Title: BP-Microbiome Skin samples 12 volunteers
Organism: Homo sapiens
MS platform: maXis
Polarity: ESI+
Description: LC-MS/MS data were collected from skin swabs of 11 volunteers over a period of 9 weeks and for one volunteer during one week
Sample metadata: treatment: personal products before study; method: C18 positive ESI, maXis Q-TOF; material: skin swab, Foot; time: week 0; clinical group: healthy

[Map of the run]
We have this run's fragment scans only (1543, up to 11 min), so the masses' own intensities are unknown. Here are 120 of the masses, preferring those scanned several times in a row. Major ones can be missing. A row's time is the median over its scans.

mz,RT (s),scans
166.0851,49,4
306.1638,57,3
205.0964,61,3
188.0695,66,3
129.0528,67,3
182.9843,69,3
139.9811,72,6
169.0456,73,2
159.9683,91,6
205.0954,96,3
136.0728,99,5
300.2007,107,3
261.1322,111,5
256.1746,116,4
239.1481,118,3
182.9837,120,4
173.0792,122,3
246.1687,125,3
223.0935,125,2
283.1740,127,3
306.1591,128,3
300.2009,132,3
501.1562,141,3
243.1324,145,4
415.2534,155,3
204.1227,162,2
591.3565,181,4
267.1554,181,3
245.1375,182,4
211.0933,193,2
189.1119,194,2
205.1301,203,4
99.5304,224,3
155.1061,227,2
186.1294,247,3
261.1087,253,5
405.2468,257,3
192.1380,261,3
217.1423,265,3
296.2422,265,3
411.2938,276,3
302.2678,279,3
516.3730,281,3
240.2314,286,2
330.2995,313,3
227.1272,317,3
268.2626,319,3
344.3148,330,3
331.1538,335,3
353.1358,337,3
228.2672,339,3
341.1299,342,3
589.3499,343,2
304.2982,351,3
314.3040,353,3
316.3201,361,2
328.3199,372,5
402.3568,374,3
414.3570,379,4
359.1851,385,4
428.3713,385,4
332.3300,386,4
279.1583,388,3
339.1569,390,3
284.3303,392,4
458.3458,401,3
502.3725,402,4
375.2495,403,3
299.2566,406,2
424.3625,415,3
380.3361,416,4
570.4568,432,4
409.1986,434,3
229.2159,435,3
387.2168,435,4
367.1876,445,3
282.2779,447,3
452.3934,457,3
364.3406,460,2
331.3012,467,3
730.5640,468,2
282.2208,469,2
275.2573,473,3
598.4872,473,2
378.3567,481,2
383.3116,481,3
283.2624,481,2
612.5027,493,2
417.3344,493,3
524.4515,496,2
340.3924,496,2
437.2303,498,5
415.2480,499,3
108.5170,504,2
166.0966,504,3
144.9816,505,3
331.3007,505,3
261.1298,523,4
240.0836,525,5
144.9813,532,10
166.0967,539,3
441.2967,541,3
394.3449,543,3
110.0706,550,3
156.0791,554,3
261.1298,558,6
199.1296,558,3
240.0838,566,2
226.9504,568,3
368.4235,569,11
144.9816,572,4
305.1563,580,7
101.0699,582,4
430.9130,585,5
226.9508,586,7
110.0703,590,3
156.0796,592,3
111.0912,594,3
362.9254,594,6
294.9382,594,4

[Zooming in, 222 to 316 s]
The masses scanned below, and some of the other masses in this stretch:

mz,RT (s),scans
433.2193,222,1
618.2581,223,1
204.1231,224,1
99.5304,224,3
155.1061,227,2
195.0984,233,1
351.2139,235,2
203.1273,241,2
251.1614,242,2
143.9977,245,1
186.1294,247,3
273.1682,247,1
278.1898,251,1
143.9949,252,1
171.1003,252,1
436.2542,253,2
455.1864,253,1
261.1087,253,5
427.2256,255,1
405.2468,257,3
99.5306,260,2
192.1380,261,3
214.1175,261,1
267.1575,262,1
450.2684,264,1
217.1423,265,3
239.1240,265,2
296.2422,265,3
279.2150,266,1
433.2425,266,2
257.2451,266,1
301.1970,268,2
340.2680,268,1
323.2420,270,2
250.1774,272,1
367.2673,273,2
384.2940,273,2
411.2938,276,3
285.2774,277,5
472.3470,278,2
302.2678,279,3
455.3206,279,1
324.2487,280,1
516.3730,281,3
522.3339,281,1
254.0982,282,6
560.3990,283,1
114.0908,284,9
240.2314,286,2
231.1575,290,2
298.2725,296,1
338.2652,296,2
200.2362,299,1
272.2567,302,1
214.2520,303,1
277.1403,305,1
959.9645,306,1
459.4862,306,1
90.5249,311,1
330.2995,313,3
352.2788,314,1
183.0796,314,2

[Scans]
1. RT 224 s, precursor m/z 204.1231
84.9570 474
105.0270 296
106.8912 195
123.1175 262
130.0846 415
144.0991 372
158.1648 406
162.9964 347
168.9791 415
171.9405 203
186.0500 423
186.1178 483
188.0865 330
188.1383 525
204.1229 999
Ion formula probably C9H18NO4+. The call may need more than this one scan. Much of the strong signal is not assigned to this ion.

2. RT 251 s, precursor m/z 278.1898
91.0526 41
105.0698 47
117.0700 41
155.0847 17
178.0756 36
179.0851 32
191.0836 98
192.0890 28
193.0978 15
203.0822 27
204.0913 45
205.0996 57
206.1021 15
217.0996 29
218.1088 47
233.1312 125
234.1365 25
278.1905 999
Ion formula C20H24N+; adduct and structure open. Estimated probability 1.00. Likely class: Dibenzocycloheptenes.
Peak assignments:
m/z 105.0698 C8H9+
m/z 117.0700 C9H9+
m/z 155.0847 C12H11+
m/z 179.0851 C14H11+ (loss of C6H13N)
m/z 191.0836 C15H11+ (loss of C5H13N)
m/z 205.0996 C16H13+ (loss of C4H11N)
m/z 233.1312 C18H17+ (loss of C2H7N)
m/z 278.1905 C20H24N+ (precursor)

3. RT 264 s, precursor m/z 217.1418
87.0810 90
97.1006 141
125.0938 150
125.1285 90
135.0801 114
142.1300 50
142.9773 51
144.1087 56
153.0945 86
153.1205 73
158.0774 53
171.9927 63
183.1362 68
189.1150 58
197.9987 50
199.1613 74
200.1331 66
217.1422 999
Ion formula C11H21O4+; adduct and structure open. A better scan would help confirm this.

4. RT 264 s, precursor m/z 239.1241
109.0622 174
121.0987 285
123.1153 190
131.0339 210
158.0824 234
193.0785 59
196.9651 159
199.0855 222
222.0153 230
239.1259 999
Ion formula C11H20NaO4+; adduct and structure open. This ion alone may not settle the call.

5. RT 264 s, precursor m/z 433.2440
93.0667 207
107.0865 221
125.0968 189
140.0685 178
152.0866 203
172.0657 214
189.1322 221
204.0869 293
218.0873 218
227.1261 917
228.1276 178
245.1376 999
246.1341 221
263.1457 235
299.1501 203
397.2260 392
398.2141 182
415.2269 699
Ion formula C21H37O9+; adduct and structure open. A better scan would help confirm this. Much of the strong signal is not assigned to this ion.

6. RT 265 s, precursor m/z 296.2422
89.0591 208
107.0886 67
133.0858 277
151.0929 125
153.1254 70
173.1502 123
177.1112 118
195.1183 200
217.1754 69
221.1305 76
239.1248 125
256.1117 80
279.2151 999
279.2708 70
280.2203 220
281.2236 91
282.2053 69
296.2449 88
Losses from the precursor: NH3 to 279.2151. Small ions: 89.0591 C4H9O2+. Possible markers: 89.0591 (polyethylene glycol unit). Formula: undetermined. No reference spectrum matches.

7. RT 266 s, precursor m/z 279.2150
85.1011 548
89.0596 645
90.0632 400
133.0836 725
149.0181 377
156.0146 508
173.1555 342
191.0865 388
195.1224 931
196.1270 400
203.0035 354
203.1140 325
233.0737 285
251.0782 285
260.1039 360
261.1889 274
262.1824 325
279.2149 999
Small ions: 89.0596 C4H9O2+, 85.1011 C6H13+. Possible markers: 89.0596 (polyethylene glycol unit). Formula: undetermined. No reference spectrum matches.

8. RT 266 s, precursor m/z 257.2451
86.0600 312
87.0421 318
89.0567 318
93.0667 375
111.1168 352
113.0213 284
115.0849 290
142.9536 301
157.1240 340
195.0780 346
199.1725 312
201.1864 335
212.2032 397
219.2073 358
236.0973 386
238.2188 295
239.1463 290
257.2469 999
Ion formula probably C16H33O2+. A better scan would help confirm this. Much of the strong signal is not assigned to this ion.

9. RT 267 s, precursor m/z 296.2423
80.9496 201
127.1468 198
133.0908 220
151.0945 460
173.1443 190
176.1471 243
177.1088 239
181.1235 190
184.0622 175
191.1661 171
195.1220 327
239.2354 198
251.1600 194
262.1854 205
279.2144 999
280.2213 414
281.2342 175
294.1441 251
Losses from the precursor: NH3 to 279.2144. Formula: undetermined. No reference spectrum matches.

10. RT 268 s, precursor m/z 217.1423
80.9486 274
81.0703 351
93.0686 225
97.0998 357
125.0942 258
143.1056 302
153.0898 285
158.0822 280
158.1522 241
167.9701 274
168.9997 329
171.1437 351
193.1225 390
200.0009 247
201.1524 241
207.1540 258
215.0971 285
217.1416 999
Ion formula C11H21O4+; adduct and structure open. A better scan would help confirm this. Much of the strong signal is not assigned to this ion.

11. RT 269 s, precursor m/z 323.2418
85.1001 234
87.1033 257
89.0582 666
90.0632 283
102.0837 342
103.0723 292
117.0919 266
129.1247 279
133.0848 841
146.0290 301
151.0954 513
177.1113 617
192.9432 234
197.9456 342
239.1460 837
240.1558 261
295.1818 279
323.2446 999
Ion C16H35O6+, likely [M+H]+ of C16H34O6; structure open.

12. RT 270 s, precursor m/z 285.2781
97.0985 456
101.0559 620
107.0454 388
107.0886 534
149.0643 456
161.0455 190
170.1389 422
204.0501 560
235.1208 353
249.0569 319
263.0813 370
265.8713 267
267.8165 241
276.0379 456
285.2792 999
Ion formula probably C18H37O2+. A better scan would help confirm this. Much of the strong signal is not assigned to this ion.

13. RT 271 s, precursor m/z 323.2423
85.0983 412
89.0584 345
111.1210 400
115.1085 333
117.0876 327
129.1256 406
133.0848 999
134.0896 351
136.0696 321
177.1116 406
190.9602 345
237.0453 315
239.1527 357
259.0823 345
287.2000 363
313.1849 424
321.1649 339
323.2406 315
Ion formula probably C16H35O6+. A better scan would help confirm this. Much of the strong signal is not assigned to this ion.

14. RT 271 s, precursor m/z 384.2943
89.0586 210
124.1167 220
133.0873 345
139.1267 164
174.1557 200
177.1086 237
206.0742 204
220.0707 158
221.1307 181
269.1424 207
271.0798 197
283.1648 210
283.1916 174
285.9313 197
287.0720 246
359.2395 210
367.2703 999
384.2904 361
Small ions: 89.0586 C4H9O2+. Possible markers: 89.0586 (polyethylene glycol unit). Formula: undetermined. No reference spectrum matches.

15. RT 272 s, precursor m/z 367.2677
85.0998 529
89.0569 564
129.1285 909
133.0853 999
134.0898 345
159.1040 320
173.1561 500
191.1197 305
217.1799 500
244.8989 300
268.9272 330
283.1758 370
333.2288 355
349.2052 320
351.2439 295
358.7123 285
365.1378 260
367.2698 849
Small ions: 129.1285 C8H17O+, 85.0998 C6H13+. Formula: undetermined. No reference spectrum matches.

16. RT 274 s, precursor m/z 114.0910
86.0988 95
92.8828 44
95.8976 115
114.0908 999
Ion formula probably C6H12NO+.

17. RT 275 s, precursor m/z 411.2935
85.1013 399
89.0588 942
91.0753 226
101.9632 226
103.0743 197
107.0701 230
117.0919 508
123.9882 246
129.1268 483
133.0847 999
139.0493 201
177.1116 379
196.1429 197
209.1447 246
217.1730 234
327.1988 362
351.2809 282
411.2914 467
Ion formula probably C24H43O3S+.

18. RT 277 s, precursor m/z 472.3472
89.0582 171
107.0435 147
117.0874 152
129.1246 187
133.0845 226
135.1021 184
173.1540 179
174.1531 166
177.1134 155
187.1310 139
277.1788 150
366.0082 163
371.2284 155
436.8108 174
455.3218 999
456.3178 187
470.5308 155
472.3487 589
Ion formula probably C22H50NO9+. The call may need more than this one scan.

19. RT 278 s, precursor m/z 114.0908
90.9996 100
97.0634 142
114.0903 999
Ion formula C6H12NO+; adduct and structure open. A better scan would help confirm this. Estimated probability 0.96.
Peak assignments:
m/z 97.0634 C6H9O+ (loss of NH3)
m/z 114.0903 C6H12NO+ (precursor)

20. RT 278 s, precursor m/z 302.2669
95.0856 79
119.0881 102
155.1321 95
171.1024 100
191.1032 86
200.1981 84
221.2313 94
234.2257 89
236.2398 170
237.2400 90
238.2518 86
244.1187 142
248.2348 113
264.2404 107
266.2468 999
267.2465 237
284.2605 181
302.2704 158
Ion formula probably C17H36NO3+. A better scan would help confirm this. Estimated probability 0.88.
Peak assignments:
m/z 95.0856 C7H11+
m/z 238.2518 C16H32N+ (loss of CH2O2 + H2O)
m/z 248.2348 C17H30N+ (loss of 3 H2O)
m/z 266.2468 C17H32NO+ (loss of 2 H2O)
m/z 284.2605 C17H34NO2+ (loss of H2O)
m/z 302.2704 C17H36NO3+ (precursor)
Chance of each structure for C17H35NO3 [M+H]+:
2-dodecyl-5-(hydroxymethyl)pyrrolidine-3,4-diol, CCCCCCCCCCCCC1NC(CO)C(O)C1O, p=6%
2-(hydroxymethyl)-6-undecylpiperidine-3,4-diol, CCCCCCCCCCCC1CC(O)C(O)C(CO)N1, p=5%
14-(2-hydroxypropylamino)tetradecanoic acid, CC(O)CNCCCCCCCCCCCCCC(=O)O, p=4%
not listed, p=85%

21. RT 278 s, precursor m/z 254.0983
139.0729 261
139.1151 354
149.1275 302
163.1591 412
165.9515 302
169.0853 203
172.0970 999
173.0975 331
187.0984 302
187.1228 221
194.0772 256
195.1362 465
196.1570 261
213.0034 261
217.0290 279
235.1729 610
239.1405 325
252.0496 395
Losses from the precursor: C2H4O2 to 194.0772. Small ions: 149.1275 C6H17N2O2+. Formula: undetermined. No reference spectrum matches.

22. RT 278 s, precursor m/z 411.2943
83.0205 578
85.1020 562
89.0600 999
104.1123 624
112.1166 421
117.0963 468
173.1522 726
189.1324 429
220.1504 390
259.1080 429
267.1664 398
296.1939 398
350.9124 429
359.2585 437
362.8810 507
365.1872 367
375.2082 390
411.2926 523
Small ions: 89.0600 C4H9O2+, 85.1020 C6H13+. Possible markers: 89.0600 (polyethylene glycol unit). Formula: undetermined. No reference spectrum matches.

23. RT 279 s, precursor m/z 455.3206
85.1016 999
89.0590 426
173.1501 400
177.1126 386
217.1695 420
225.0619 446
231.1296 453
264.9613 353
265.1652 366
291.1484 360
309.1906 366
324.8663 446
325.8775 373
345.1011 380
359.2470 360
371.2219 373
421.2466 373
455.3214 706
Small ions: 89.0590 C4H9O2+, 85.1016 C6H13+. Possible markers: 89.0590 (polyethylene glycol unit). Formula: undetermined. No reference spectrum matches.

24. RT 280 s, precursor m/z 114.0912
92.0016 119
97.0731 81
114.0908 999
Ion formula C6H12NO+; adduct and structure open. A better scan would help confirm this.

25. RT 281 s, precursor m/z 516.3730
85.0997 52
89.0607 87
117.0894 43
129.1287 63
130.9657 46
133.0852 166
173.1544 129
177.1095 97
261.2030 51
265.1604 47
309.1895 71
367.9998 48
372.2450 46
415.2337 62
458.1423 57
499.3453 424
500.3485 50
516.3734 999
Losses from the precursor: NH3 to 499.3453. Small ions: 129.1287 C8H17O+, 89.0607 C4H9O2+, 85.0997 C6H13+. Possible markers: 89.0607 (polyethylene glycol unit). Formula: undetermined. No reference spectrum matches.

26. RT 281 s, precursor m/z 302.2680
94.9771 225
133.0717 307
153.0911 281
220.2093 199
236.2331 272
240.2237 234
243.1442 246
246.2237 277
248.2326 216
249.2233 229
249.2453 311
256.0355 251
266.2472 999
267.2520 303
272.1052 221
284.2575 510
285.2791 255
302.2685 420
Ion formula probably C17H36NO3+.

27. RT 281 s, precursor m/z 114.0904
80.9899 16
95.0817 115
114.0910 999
Ion formula probably C6H12NO+. Possibly formed in the source.

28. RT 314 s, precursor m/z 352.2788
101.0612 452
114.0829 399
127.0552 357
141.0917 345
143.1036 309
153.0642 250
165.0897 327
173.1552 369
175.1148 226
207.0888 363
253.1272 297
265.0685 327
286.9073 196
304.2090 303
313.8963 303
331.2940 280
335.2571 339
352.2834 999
Ion formula probably C19H39NNaO3+. This ion alone may not settle the call. Much of the strong signal is not assigned to this ion.

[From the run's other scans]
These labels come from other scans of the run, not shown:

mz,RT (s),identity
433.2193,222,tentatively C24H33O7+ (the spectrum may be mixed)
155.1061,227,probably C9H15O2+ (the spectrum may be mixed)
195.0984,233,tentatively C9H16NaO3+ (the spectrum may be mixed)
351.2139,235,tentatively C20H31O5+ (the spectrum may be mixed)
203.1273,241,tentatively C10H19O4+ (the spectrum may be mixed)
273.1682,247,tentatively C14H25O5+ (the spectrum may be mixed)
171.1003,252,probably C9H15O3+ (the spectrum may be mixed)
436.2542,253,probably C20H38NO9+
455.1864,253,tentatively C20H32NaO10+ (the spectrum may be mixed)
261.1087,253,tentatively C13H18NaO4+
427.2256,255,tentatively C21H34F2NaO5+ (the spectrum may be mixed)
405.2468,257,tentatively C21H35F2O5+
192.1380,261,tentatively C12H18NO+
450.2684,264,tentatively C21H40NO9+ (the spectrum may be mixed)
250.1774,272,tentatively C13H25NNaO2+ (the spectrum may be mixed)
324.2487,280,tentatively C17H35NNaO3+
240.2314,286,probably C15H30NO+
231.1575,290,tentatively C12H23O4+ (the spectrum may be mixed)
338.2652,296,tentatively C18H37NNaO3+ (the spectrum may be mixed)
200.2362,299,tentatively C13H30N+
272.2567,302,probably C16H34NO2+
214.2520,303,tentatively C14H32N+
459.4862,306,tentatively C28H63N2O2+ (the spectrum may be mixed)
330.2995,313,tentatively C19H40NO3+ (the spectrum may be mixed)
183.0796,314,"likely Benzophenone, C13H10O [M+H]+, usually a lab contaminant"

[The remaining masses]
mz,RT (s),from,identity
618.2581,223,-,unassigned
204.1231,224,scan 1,tentatively C9H18NO4+ (the spectrum may be mixed)
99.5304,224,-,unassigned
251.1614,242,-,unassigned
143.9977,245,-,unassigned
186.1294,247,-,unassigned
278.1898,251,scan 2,C20H24N+
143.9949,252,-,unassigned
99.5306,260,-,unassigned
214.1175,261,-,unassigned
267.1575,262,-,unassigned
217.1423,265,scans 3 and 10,probably C11H21O4+
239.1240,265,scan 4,probably C11H20NaO4+
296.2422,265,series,"probably a PEG-type polymer or detergent, in a series 44.026 Da apart in neutral mass"
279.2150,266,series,"probably a PEG-type polymer or detergent, in a series 44.026 Da apart in neutral mass"
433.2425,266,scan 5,probably C21H37O9+ (the spectrum may be mixed)
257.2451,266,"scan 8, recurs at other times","tentatively C16H33O2+ (the spectrum may be mixed) (perhaps background, or a peak's tail)"
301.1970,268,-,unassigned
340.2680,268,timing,"probably [M+NH4]+ of the molecule that gives 323.2420 (C16H34O6), in a PEG-type series, so probably a contaminant"
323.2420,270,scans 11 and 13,"probably C16H34O6 [M+H]+, in a PEG-type series, so probably a contaminant"
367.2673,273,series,"probably a PEG-type polymer or detergent, in a series 44.026 Da apart in neutral mass"
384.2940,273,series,"probably a PEG-type polymer or detergent, in a series 44.026 Da apart in neutral mass"
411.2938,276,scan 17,"tentatively C24H43O3S+, in a PEG-type series, so probably a contaminant"
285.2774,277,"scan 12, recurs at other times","tentatively C18H37O2+ (the spectrum may be mixed) (perhaps background, or a peak's tail)"
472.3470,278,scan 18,"tentatively C22H50NO9+, in a PEG-type series, so probably a contaminant"
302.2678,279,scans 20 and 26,tentatively C17H36NO3+
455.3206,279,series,"probably a PEG-type polymer or detergent, in a series 44.026 Da apart in neutral mass"
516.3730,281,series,"probably a PEG-type polymer or detergent, in a series 44.026 Da apart in neutral mass"
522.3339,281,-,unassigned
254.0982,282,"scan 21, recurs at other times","unassigned (perhaps background, or a peak's tail)"
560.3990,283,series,"probably a PEG-type polymer or detergent, in a series 44.026 Da apart in neutral mass"
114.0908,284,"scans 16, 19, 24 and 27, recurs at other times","tentatively C6H12NO+ (perhaps background, or a peak's tail)"
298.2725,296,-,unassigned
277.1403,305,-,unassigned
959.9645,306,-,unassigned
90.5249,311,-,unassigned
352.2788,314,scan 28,tentatively C19H39NNaO3+ (the spectrum may be mixed)

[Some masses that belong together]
- At 270 s, 2 masses probably come from one molecule, C16H34O6, in a PEG-type series, so probably a contaminant: 323.2420 [M+H]+ and 340.2680 [M+NH4]+.